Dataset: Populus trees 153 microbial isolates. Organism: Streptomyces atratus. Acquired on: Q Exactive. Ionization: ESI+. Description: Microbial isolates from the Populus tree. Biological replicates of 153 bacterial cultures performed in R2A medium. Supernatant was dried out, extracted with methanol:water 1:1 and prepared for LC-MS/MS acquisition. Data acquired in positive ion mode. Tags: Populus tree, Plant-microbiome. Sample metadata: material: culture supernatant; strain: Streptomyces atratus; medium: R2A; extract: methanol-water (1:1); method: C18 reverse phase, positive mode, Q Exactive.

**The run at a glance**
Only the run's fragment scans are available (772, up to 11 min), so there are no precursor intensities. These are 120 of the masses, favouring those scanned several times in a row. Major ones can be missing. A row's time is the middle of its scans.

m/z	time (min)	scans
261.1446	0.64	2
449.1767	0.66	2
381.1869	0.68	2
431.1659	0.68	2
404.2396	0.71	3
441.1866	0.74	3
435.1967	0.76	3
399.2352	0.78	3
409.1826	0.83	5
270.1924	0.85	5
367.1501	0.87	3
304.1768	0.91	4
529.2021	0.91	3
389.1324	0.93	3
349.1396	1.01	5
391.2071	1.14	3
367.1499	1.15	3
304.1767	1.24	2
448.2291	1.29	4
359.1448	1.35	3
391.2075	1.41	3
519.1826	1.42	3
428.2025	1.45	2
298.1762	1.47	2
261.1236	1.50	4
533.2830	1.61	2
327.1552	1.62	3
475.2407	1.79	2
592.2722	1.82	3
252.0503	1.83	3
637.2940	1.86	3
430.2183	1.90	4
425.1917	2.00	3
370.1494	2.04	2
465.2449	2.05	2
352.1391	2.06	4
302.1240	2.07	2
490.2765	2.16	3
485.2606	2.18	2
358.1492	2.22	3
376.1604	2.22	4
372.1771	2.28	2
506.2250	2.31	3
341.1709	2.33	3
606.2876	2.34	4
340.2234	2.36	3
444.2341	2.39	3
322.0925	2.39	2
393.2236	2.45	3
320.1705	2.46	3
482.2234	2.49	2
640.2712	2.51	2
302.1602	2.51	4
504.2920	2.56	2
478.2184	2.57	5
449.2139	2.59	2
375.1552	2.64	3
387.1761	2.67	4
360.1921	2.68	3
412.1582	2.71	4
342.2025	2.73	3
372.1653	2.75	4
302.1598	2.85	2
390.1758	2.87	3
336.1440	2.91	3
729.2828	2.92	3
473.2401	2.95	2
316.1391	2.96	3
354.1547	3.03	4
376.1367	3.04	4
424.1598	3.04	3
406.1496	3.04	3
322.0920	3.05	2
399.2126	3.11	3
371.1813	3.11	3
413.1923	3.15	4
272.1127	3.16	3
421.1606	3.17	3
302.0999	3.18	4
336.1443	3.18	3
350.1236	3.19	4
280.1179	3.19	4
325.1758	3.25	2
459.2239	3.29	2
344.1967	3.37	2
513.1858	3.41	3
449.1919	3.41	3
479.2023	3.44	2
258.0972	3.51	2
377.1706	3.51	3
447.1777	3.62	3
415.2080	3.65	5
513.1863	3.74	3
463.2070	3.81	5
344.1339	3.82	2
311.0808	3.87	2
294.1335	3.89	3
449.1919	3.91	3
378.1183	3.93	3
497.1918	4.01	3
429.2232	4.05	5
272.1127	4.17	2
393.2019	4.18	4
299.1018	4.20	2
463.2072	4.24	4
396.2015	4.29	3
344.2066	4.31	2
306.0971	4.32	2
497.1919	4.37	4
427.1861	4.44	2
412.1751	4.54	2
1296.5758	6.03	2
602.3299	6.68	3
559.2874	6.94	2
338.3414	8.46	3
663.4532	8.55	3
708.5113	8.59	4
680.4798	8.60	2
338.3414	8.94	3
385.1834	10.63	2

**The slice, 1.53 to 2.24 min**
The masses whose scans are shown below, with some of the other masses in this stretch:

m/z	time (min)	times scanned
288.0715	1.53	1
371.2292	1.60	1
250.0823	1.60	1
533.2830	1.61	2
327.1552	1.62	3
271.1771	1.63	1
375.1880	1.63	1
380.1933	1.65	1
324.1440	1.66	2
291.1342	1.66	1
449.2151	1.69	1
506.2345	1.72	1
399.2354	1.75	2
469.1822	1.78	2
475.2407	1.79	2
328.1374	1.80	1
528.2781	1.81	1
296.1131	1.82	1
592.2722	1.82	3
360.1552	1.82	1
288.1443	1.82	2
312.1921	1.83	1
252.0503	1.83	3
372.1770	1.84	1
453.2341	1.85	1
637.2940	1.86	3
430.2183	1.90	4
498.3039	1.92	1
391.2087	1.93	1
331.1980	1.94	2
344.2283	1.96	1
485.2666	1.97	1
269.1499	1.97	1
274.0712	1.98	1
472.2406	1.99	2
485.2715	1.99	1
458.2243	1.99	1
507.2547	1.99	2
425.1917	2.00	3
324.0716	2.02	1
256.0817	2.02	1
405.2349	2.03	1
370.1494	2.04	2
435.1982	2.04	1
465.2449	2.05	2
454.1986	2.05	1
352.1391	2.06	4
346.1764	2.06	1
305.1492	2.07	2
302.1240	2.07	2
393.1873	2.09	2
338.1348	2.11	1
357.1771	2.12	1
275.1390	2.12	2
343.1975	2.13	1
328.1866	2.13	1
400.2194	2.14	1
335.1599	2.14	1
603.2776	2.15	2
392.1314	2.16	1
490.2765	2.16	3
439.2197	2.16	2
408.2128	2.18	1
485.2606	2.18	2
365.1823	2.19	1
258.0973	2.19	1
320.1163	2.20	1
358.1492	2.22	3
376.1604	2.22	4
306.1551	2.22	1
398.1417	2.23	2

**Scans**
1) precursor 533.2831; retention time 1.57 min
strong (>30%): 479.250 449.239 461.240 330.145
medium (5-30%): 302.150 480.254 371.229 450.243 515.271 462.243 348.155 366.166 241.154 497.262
Precursor loses H2O to 515.271, 3 H2O to 479.250. Formula: undetermined. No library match.

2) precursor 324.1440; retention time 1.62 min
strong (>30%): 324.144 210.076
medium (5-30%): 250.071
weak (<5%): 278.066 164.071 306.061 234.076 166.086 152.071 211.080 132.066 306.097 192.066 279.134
Formula candidates: C16H22NO6+, score 0.89. If right, neutral C16H21NO6, [M+H]+. If C16H22NO6+: fragments: 250.071 C12H12NO5+, 234.076 C12H12NO4+, 210.076 C10H12NO4+, 166.086 C9H12NO2+, 164.071 C9H10NO2+, 152.071 C8H10NO2+, 132.066 C5H10NO3+. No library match.

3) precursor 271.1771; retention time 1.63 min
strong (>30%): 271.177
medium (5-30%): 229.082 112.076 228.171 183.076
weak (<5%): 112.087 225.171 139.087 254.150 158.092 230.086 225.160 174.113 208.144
Precursor loses NH3 to 254.150, HNCO to 228.171, CH2O2 to 225.171. Fragments with one fitting formula: 174.113 C8H16NO3+, 158.092 C6H12N3O2+, 139.087 C7H11N2O+, 112.087 C5H10N3+, 112.076 C6H10NO+. Formula: undetermined. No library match.

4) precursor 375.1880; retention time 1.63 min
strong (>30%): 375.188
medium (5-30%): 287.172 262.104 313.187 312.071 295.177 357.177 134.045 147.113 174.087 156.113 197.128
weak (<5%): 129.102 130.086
Tentative composition C15H27N4O7+. Confidence 0.64.
Peak formulas, by exact mass: 375.188 C15H27N4O7+ precursor | 357.177 C15H25N4O6+ (loss of H2O) | 313.187 C14H25N4O4+ (loss of CH2O3) | 295.177 C14H23N4O3+ (loss of CH4O4) | 287.172 C12H23N4O4+ (loss of C3H4O3) | 262.104 C9H16N3O6+ | 197.128 C10H17N2O2+ | 174.087 C6H12N3O3+ | 156.113 C7H14N3O+ | 147.113 C6H15N2O2+ | 134.045 C4H8NO4+ | 130.086 C6H12NO2+ | 129.102 C6H13N2O+

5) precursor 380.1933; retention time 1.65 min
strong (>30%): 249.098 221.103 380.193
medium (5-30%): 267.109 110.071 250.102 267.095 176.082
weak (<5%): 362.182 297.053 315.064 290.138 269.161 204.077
Ion C17H26N5O5+, likely [M+H]+ of C17H25N5O5; structure open. Confidence 0.87.
Peak formulas, by exact mass: 380.193 C17H26N5O5+ precursor | 362.182 C17H24N5O4+ (loss of H2O) | 267.109 C11H15N4O4+ | 249.098 C11H13N4O3+ | 221.103 C10H13N4O2+ | 176.082 C9H10N3O+ | 110.071 C5H8N3+

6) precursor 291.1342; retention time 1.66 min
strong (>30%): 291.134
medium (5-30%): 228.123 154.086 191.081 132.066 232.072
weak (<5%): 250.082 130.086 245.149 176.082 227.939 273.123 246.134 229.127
Tentative composition C15H19N2O4+. Confidence 0.77.
Peak formulas, by exact mass: 291.134 C15H19N2O4+ precursor | 273.123 C15H17N2O3+ (loss of H2O) | 191.081 C10H11N2O2+ | 154.086 C8H12NO2+ | 132.066 C5H10NO3+ | 130.086 C6H12NO2+

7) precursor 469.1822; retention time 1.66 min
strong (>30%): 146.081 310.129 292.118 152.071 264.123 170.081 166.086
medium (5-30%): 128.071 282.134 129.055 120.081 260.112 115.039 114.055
Formula candidates: C21H29N2O10+, score 0.84. If right, neutral C21H28N2O10, [M+H]+. If C21H29N2O10+: fragment formulas: 310.129 C15H20NO6+, 292.118 C15H18NO5+, 282.134 C14H20NO5+, 264.123 C14H18NO4+, 260.112 C11H18NO6+, 170.081 C8H12NO3+, 166.086 C9H12NO2+, 152.071 C8H10NO2+, 146.081 C6H12NO3+, 129.055 C6H9O3+, 128.071 C6H10NO2+, 120.081 C8H10N+, 115.039 C5H7O3+, 114.055 C5H8NO2+. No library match.

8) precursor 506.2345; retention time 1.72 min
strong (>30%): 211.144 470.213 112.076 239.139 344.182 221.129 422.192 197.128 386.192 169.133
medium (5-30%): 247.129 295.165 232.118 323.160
Ion C21H36N3O11+, likely [M+H]+ of C21H35N3O11; structure open. Confidence 0.90.
Peak formulas, by exact mass: 470.213 C21H32N3O9+ (loss of 2 H2O) | 422.192 C20H28N3O7+ | 386.192 C17H28N3O7+ | 344.182 C15H26N3O6+ | 323.160 C16H23N2O5+ | 295.165 C15H23N2O4+ | 247.129 C10H19N2O5+ | 239.139 C12H19N2O3+ | 232.118 C10H18NO5+ | 221.129 C12H17N2O2+ | 211.144 C11H19N2O2+ | 197.128 C10H17N2O2+ | 169.133 C9H17N2O+ | 112.076 C6H10NO+

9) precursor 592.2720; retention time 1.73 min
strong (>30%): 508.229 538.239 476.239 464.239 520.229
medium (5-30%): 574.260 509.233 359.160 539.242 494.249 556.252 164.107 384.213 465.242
Ion C26H38N7O9+, likely [M+H]+ of C26H37N7O9; structure open. A better scan would help confirm this. Confidence 0.75.
Peak formulas, by exact mass: 574.260 C26H36N7O8+ (loss of H2O) | 556.252 C26H34N7O7+ (loss of 2 H2O) | 494.249 C24H36N3O8+ (loss of C2H2N4O) | 384.213 C18H30N3O6+ | 359.160 C19H23N2O5+ | 164.107 C10H14NO+
Possible structures for C26H37N7O9 [M+H]+ (probability): CC(NC(=O)CNC(=O)C1CC(O)CN1C(=O)C(Cc1ccccc1)NC(=O)CN)C(=O)NC(C)C(=O)NCC(=O)O (in silico): 10% | none of these: 90%

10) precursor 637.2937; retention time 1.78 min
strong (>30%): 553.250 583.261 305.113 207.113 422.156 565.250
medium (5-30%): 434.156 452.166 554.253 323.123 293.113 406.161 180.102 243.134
Precursor loses 3 H2O to 583.261. Formula: undetermined. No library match.

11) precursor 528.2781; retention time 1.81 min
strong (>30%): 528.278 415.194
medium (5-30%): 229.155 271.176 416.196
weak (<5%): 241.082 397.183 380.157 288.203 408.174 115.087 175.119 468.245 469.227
Ion C22H38N7O8+, likely [M+H]+ of C22H37N7O8; structure open. Confidence 0.77.
Peak formulas, by exact mass: 528.278 C22H38N7O8+ precursor | 415.194 C16H27N6O7+ | 397.183 C16H25N6O6+ | 380.157 C16H22N5O6+ | 288.203 C12H26N5O3+ | 271.176 C12H23N4O3+ | 241.082 C10H13N2O5+ | 229.155 C11H21N2O3+ | 115.087 C5H11N2O+

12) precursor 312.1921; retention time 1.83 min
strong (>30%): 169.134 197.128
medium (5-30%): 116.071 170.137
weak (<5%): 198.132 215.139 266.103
Tentatively Pro-Val-Pro, CC(C)C(NC(=O)C1CCCN1)C(=O)N1CCCC1C(=O)O or a related isomer (C15H25N3O4, [M+H]+). Confidence 0.52. Class: Carboxylic acids and derivatives.
Peak formulas, by exact mass: 197.128 C10H17N2O2+ | 169.134 C9H17N2O+ | 116.071 C5H10NO2+
Possible structures for C15H25N3O4 [M+H]+ (probability): Pro-Val-Pro, CC(C)C(NC(=O)C1CCCN1)C(=O)N1CCCC1C(=O)O: 30% | Val-pro-pro, CC(C)C(N)C(=O)N1CCCC1C(=O)N1CCCC1C(=O)O: 11% | none of these: 59%

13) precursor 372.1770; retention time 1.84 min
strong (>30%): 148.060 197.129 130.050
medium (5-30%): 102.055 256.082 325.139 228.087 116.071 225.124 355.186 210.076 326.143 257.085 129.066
Ion C16H26N3O7+, likely [M+H]+ of C16H25N3O7; structure open. Confidence 0.86.
Peak formulas, by exact mass: 325.139 C15H21N2O6+ (loss of CH5NO) | 256.082 C11H14NO6+ | 228.087 C10H14NO5+ | 225.124 C11H17N2O3+ | 210.076 C10H12NO4+ | 197.129 C10H17N2O2+ | 148.060 C5H10NO4+ | 130.050 C5H8NO3+ | 129.066 C5H9N2O2+ | 116.071 C5H10NO2+ | 102.055 C4H8NO2+
Possible structures for C16H25N3O7 [M+H]+ (probability): CC(C)CC(NC(=O)C1CCC(=O)N1)C(=O)NC(CCC(=O)O)C(=O)O (in silico): 11% | CCC(C)C(NC(=O)C1CCC(=O)N1)C(=O)NC(CCC(=O)O)C(=O)O (in silico): 3% | none of these: 86%

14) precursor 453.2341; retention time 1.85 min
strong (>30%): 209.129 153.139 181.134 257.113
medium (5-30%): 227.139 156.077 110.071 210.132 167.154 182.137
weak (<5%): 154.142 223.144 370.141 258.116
Ion C21H33N4O7+, likely [M+H]+ of C21H32N4O7; structure open. Confidence 0.85.
Peak formulas, by exact mass: 257.113 C11H17N2O5+ | 227.139 C11H19N2O3+ | 223.144 C12H19N2O2+ | 209.129 C11H17N2O2+ | 181.134 C10H17N2O+ | 167.154 C10H19N2+ | 156.077 C6H10N3O2+ | 153.139 C9H17N2+ | 110.071 C5H8N3+

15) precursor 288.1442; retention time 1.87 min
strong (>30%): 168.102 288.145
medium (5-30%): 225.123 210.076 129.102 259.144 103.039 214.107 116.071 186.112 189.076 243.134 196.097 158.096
Ion C13H22NO6+, likely [M+H]+ of C13H21NO6; structure open. Confidence 0.82.
Peak formulas, by exact mass: 288.145 C13H22NO6+ precursor | 214.107 C10H16NO4+ (loss of C3H6O2) | 210.076 C10H12NO4+ | 196.097 C10H14NO3+ (loss of C3H8O3) | 189.076 C8H13O5+ (loss of C5H9NO) | 186.112 C9H16NO3+ | 168.102 C9H14NO2+ | 158.096 C11H12N+ | 116.071 C5H10NO2+ | 103.039 C4H7O3+

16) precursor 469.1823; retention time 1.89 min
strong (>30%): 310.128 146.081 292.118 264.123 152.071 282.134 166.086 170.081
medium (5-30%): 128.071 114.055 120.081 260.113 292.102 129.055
Tentative composition C21H29N2O10+. Another ion of the same compound would help confirm this. Confidence 0.53.
Peak formulas, by exact mass: 310.128 C15H20NO6+ | 292.118 C15H18NO5+ | 292.102 C11H18NO8+ | 282.134 C14H20NO5+ | 264.123 C14H18NO4+ | 260.113 C11H18NO6+ | 170.081 C8H12NO3+ | 166.086 C9H12NO2+ | 152.071 C8H10NO2+ | 146.081 C6H12NO3+ | 129.055 C6H9O3+ | 128.071 C6H10NO2+ | 120.081 C8H10N+ | 114.055 C5H8NO2+

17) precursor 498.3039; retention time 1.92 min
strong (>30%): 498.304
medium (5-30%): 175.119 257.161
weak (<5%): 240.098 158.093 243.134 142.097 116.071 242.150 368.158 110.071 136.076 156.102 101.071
Fragments with one fitting formula: 158.093 C6H12N3O2+, 156.102 C8H14NO2+, 142.097 C6H12N3O+, 136.076 C8H10NO+, 116.071 C5H10NO2+, 110.071 C5H8N3+, 101.071 C4H9N2O+. Formula: undetermined. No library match.

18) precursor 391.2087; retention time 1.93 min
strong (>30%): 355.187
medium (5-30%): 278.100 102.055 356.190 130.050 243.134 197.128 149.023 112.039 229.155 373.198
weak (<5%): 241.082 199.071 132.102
Ion C17H31N2O8+, likely [M+H]+ of C17H30N2O8; structure open. Confidence 0.86. Class: Carboxylic acids and derivatives. A better scan would help confirm this.
Peak formulas, by exact mass: 373.198 C17H29N2O7+ (loss of H2O) | 355.187 C17H27N2O6+ (loss of 2 H2O) | 243.134 C11H19N2O4+ | 229.155 C11H21N2O3+ | 199.071 C8H11N2O4+ | 197.128 C10H17N2O2+ | 149.023 C8H5O3+ | 130.050 C5H8NO3+ | 112.039 C5H6NO2+ | 102.055 C4H8NO2+

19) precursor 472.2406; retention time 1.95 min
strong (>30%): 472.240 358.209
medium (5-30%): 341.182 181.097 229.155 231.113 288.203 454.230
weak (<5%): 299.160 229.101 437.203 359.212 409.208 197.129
Tentative composition C20H34N5O8+. A better scan would help confirm this. Confidence 0.71.
Peak formulas, by exact mass: 472.240 C20H34N5O8+ precursor | 454.230 C20H32N5O7+ (loss of H2O) | 437.203 C20H29N4O7+ (loss of H2O + NH3) | 409.208 C19H29N4O6+ (loss of CH5NO2) | 358.209 C15H28N5O5+ | 341.182 C15H25N4O5+ | 299.160 C14H23N2O5+ | 288.203 C12H26N5O3+ | 231.113 C13H15N2O2+ | 229.155 C11H21N2O3+ | 197.129 C10H17N2O2+ | 181.097 C9H13N2O2+

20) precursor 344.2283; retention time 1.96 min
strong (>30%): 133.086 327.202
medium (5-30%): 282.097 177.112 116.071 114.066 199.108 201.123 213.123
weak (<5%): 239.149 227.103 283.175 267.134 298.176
Likely heptaethylene glycol, OCCOCCOCCOCCOCCOCCOCCO (C14H30O8, [M+NH4]+). Confidence 0.77.
Peak formulas, by exact mass: 327.202 C14H31O8+ (loss of NH3) | 283.175 C12H27O7+ (*OCCOCCOCCOCCOCCOCCO) | 239.149 C10H23O6+ (*OCCOCCOCCOCCOCCO) | 177.112 C8H17O4+ (*CCOCCOCCOCCO) | 133.086 C6H13O3+ (*CCOCCOCCO)
Possible structures for C14H30O8 [M+NH4]+ (probability): heptaethylene glycol, OCCOCCOCCOCCOCCOCCOCCO: 77% | none of these: 23%

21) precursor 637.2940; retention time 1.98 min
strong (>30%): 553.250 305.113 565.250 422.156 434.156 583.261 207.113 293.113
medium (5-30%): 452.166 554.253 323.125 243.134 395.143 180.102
Precursor loses 3 H2O to 583.261. Formula: undetermined. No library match.

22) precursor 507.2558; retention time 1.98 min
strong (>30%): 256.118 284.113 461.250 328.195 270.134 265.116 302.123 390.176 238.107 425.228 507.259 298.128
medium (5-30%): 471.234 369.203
Tentative composition C22H39N2O11+. Confidence 0.64.
Peak formulas, by exact mass: 507.259 C22H39N2O11+ precursor | 471.234 C22H35N2O9+ (loss of 2 H2O) | 461.250 C21H37N2O9+ (loss of CH2O2) | 425.228 C21H33N2O7+ | 390.176 C17H28NO9+ | 369.203 C18H29N2O6+ | 302.123 C13H20NO7+ | 298.128 C14H20NO6+ | 284.113 C13H18NO6+ | 270.134 C13H20NO5+ | 256.118 C12H18NO5+ | 238.107 C12H16NO4+

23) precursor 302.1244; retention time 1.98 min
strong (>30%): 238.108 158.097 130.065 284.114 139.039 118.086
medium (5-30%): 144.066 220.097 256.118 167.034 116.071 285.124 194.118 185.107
Ion C13H20NO7+, likely [M+H]+ of C13H19NO7; structure open. Confidence 0.89.
Peak formulas, by exact mass: 284.114 C13H18NO6+ (loss of H2O) | 256.118 C12H18NO5+ (loss of CH2O2) | 238.108 C12H16NO4+ (loss of CH2O2 + H2O) | 220.097 C12H14NO3+ | 194.118 C11H16NO2+ | 167.034 C8H7O4+ | 158.097 C11H12N+ | 144.066 C6H10NO3+ | 139.039 C7H7O3+ | 130.065 C9H8N+ | 118.086 C5H12NO2+ | 116.071 C5H10NO2+

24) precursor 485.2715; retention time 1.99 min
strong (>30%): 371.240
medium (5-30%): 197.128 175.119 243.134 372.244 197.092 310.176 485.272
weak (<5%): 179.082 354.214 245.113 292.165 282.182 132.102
Formula: undetermined. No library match.

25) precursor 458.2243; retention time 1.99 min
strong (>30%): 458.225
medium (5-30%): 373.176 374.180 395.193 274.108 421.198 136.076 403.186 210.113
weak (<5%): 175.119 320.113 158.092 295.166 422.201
Tentative composition C19H32N5O8+. A better scan would help confirm this. Confidence 0.64.
Peak formulas, by exact mass: 458.225 C19H32N5O8+ precursor | 421.198 C19H27N5O6+• | 403.186 C19H25N5O5+• | 395.193 C18H27N4O6+ (loss of CH5NO2) | 373.176 C18H23N5O4+• | 320.113 C16H18NO6+ | 295.166 C15H23N2O4+ | 210.113 C11H16NO3+ | 175.119 C6H15N4O2+ | 158.092 C6H12N3O2+ | 136.076 C8H10NO+

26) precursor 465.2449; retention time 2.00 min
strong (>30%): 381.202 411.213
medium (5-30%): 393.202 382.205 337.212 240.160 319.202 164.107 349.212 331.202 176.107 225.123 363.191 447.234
Tentative composition C20H37N2O10+. Confidence 0.65.
Peak formulas, by exact mass: 447.234 C20H35N2O9+ (loss of H2O) | 411.213 C20H31N2O7+ (loss of 3 H2O) | 393.202 C20H29N2O6+ | 381.202 C19H29N2O6+ | 363.191 C19H27N2O5+ | 349.212 C19H29N2O4+ | 337.212 C18H29N2O4+ | 331.202 C19H27N2O3+ | 319.202 C18H27N2O3+ | 240.160 C13H22NO3+ | 225.123 C11H17N2O3+ | 176.107 C11H14NO+ | 164.107 C10H14NO+

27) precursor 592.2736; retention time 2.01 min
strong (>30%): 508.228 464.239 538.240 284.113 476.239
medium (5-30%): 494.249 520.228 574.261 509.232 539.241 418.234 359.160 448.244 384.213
Tentative composition C26H38N7O9+. A better scan would help confirm this. Confidence 0.70.
Peak formulas, by exact mass: 574.261 C26H36N7O8+ (loss of H2O) | 538.240 C26H32N7O6+ (loss of 3 H2O) | 508.228 C24H34N3O9+ (loss of C2H4N4) | 494.249 C24H36N3O8+ (loss of C2H2N4O) | 418.234 C22H32N3O5+ | 384.213 C18H30N3O6+ | 359.160 C19H23N2O5+ | 284.113 C13H18NO6+

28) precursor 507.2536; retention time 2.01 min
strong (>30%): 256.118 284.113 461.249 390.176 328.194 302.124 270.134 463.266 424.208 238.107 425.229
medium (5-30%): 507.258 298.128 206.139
Tentative composition C22H39N2O11+. Confidence 0.64.
Peak formulas, by exact mass: 507.258 C22H39N2O11+ precursor | 463.266 C21H39N2O9+ (loss of CO2) | 461.249 C21H37N2O9+ (loss of CH2O2) | 425.229 C21H33N2O7+ | 390.176 C17H28NO9+ | 302.124 C13H20NO7+ | 298.128 C14H20NO6+ | 284.113 C13H18NO6+ | 270.134 C13H20NO5+ | 256.118 C12H18NO5+ | 238.107 C12H16NO4+ | 206.139 C9H20NO4+

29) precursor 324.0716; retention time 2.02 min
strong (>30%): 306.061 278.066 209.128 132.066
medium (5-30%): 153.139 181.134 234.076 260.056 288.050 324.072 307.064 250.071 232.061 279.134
Ion C14H14NO8+, likely [M+H]+ of C14H13NO8; structure open. Confidence 0.85.
Peak formulas, by exact mass: 324.072 C14H14NO8+ precursor | 306.061 C14H12NO7+ (loss of H2O) | 288.050 C14H10NO6+ (loss of 2 H2O) | 278.066 C13H12NO6+ (loss of CH2O2) | 260.056 C13H10NO5+ (loss of CH2O2 + H2O) | 250.071 C12H12NO5+ (loss of C2H2O3) | 234.076 C12H12NO4+ (loss of C2H2O4) | 232.061 C12H10NO4+ (loss of C2H4O4)

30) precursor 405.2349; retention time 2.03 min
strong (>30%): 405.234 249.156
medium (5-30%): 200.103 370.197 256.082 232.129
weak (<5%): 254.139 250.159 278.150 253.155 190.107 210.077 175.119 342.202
Ion C17H33N4O7+, likely [M+H]+ of C17H32N4O7; structure open. Confidence 0.87.
Peak formulas, by exact mass: 405.234 C17H33N4O7+ precursor | 370.197 C17H28N3O6+ (loss of H2O + NH3) | 278.150 C14H20N3O3+ | 254.139 C13H20NO4+ | 249.156 C9H21N4O4+ | 232.129 C9H18N3O4+ | 200.103 C8H14N3O3+

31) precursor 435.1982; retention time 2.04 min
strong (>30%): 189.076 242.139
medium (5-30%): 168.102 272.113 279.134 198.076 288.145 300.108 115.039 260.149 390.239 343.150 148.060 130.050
Ion C18H31N2O10+, likely [M+H]+ of C18H30N2O10; structure open. Confidence 0.83.
Peak formulas, by exact mass: 343.150 C15H23N2O7+ (loss of C3H8O3) | 300.108 C13H18NO7+ | 288.145 C13H22NO6+ | 272.113 C12H18NO6+ | 260.149 C12H22NO5+ | 242.139 C12H20NO4+ | 198.076 C9H12NO4+ | 189.076 C8H13O5+ | 168.102 C9H14NO2+ | 148.060 C5H10NO4+ | 130.050 C5H8NO3+ | 115.039 C5H7O3+

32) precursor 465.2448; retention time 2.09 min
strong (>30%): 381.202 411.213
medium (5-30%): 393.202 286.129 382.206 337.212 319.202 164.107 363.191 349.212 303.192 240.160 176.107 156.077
Tentative composition C20H37N2O10+. Confidence 0.65.
Peak formulas, by exact mass: 411.213 C20H31N2O7+ (loss of 3 H2O) | 393.202 C20H29N2O6+ | 381.202 C19H29N2O6+ | 363.191 C19H27N2O5+ | 349.212 C19H29N2O4+ | 337.212 C18H29N2O4+ | 319.202 C18H27N2O3+ | 303.192 C14H27N2O5+ | 286.129 C13H20NO6+ | 240.160 C13H22NO3+ | 176.107 C11H14NO+ | 164.107 C10H14NO+

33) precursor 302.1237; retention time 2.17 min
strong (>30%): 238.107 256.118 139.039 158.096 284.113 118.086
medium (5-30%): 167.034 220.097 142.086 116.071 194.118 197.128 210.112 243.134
Ion C13H20NO7+, likely [M+H]+ of C13H19NO7; structure open. Confidence 0.99.
Peak formulas, by exact mass: 284.113 C13H18NO6+ (loss of H2O) | 256.118 C12H18NO5+ (loss of CH2O2) | 238.107 C12H16NO4+ (loss of CH2O2 + H2O) | 220.097 C12H14NO3+ | 210.112 C11H16NO3+ (loss of C2H4O4) | 194.118 C11H16NO2+ | 167.034 C8H7O4+ | 158.096 C11H12N+ | 142.086 C7H12NO2+ | 139.039 C7H7O3+ | 118.086 C5H12NO2+ | 116.071 C5H10NO2+

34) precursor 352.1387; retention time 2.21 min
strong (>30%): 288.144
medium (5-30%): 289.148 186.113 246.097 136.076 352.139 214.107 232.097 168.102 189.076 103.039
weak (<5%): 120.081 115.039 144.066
Precursor ion composition C17H22NO7+; no structure assigned.
Peak formulas, by exact mass: 352.139 C17H22NO7+ precursor | 246.097 C10H16NO6+ | 232.097 C13H14NO3+ | 214.107 C10H16NO4+ | 189.076 C8H13O5+ | 186.113 C9H16NO3+ | 168.102 C9H14NO2+ | 136.076 C8H10NO+ | 120.081 C8H10N+ | 103.039 C4H7O3+

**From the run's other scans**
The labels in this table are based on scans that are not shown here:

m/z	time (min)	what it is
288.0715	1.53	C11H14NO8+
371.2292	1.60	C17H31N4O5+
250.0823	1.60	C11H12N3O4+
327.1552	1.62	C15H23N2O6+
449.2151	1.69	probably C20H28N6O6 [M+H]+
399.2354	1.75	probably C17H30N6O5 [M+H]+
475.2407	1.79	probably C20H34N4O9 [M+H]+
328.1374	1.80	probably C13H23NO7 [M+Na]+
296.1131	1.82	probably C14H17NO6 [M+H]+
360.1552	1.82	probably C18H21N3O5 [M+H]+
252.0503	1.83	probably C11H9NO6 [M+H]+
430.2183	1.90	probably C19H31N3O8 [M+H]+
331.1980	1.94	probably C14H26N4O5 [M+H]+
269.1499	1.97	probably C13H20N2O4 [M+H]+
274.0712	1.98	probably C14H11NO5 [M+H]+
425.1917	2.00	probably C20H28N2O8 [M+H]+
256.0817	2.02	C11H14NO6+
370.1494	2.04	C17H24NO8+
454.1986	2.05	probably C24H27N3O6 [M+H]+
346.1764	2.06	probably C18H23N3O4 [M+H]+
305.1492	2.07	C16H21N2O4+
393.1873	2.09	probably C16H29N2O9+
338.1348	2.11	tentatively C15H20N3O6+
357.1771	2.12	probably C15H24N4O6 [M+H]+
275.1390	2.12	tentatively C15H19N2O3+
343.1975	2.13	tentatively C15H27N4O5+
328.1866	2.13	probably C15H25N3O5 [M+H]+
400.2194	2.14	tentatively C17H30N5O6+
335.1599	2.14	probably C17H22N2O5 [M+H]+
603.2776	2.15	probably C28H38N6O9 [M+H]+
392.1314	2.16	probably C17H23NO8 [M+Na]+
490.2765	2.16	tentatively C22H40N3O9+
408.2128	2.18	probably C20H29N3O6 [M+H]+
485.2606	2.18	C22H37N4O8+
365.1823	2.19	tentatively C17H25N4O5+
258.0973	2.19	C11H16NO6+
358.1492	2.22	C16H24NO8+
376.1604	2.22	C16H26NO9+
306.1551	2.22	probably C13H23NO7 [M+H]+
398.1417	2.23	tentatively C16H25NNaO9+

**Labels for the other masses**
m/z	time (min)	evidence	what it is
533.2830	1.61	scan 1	unassigned
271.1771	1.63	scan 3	unassigned
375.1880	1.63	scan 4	tentatively C15H27N4O7+
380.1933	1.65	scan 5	probably C17H25N5O5 [M+H]+
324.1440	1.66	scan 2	unassigned
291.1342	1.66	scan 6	tentatively C15H19N2O4+
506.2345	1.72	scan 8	probably C21H35N3O11 [M+H]+
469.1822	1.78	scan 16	tentatively C21H29N2O10+
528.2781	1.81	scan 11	probably C22H37N7O8 [M+H]+
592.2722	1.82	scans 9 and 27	probably C26H37N7O9 [M+H]+
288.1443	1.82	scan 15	probably C13H21NO6 [M+H]+
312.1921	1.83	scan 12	tentatively Pro-Val-Pro or an isomer, C15H25N3O4 [M+H]+
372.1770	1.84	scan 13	probably C16H25N3O7 [M+H]+
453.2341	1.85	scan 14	probably C21H32N4O7 [M+H]+
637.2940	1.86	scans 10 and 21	unassigned
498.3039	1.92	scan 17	unassigned
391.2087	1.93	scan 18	probably C17H30N2O8 [M+H]+
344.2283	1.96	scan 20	likely heptaethylene glycol, C14H30O8 [M+NH4]+, usually a lab contaminant
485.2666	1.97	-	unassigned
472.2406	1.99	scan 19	tentatively C20H34N5O8+
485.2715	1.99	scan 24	unassigned
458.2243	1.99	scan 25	tentatively C19H32N5O8+
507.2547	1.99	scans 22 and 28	tentatively C22H39N2O11+
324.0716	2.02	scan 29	probably C14H13NO8 [M+H]+
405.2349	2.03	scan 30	probably C17H32N4O7 [M+H]+
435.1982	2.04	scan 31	probably C18H30N2O10 [M+H]+
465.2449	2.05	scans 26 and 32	tentatively C20H37N2O10+
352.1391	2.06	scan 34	C17H22NO7+
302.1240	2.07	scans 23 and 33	probably C13H19NO7 [M+H]+
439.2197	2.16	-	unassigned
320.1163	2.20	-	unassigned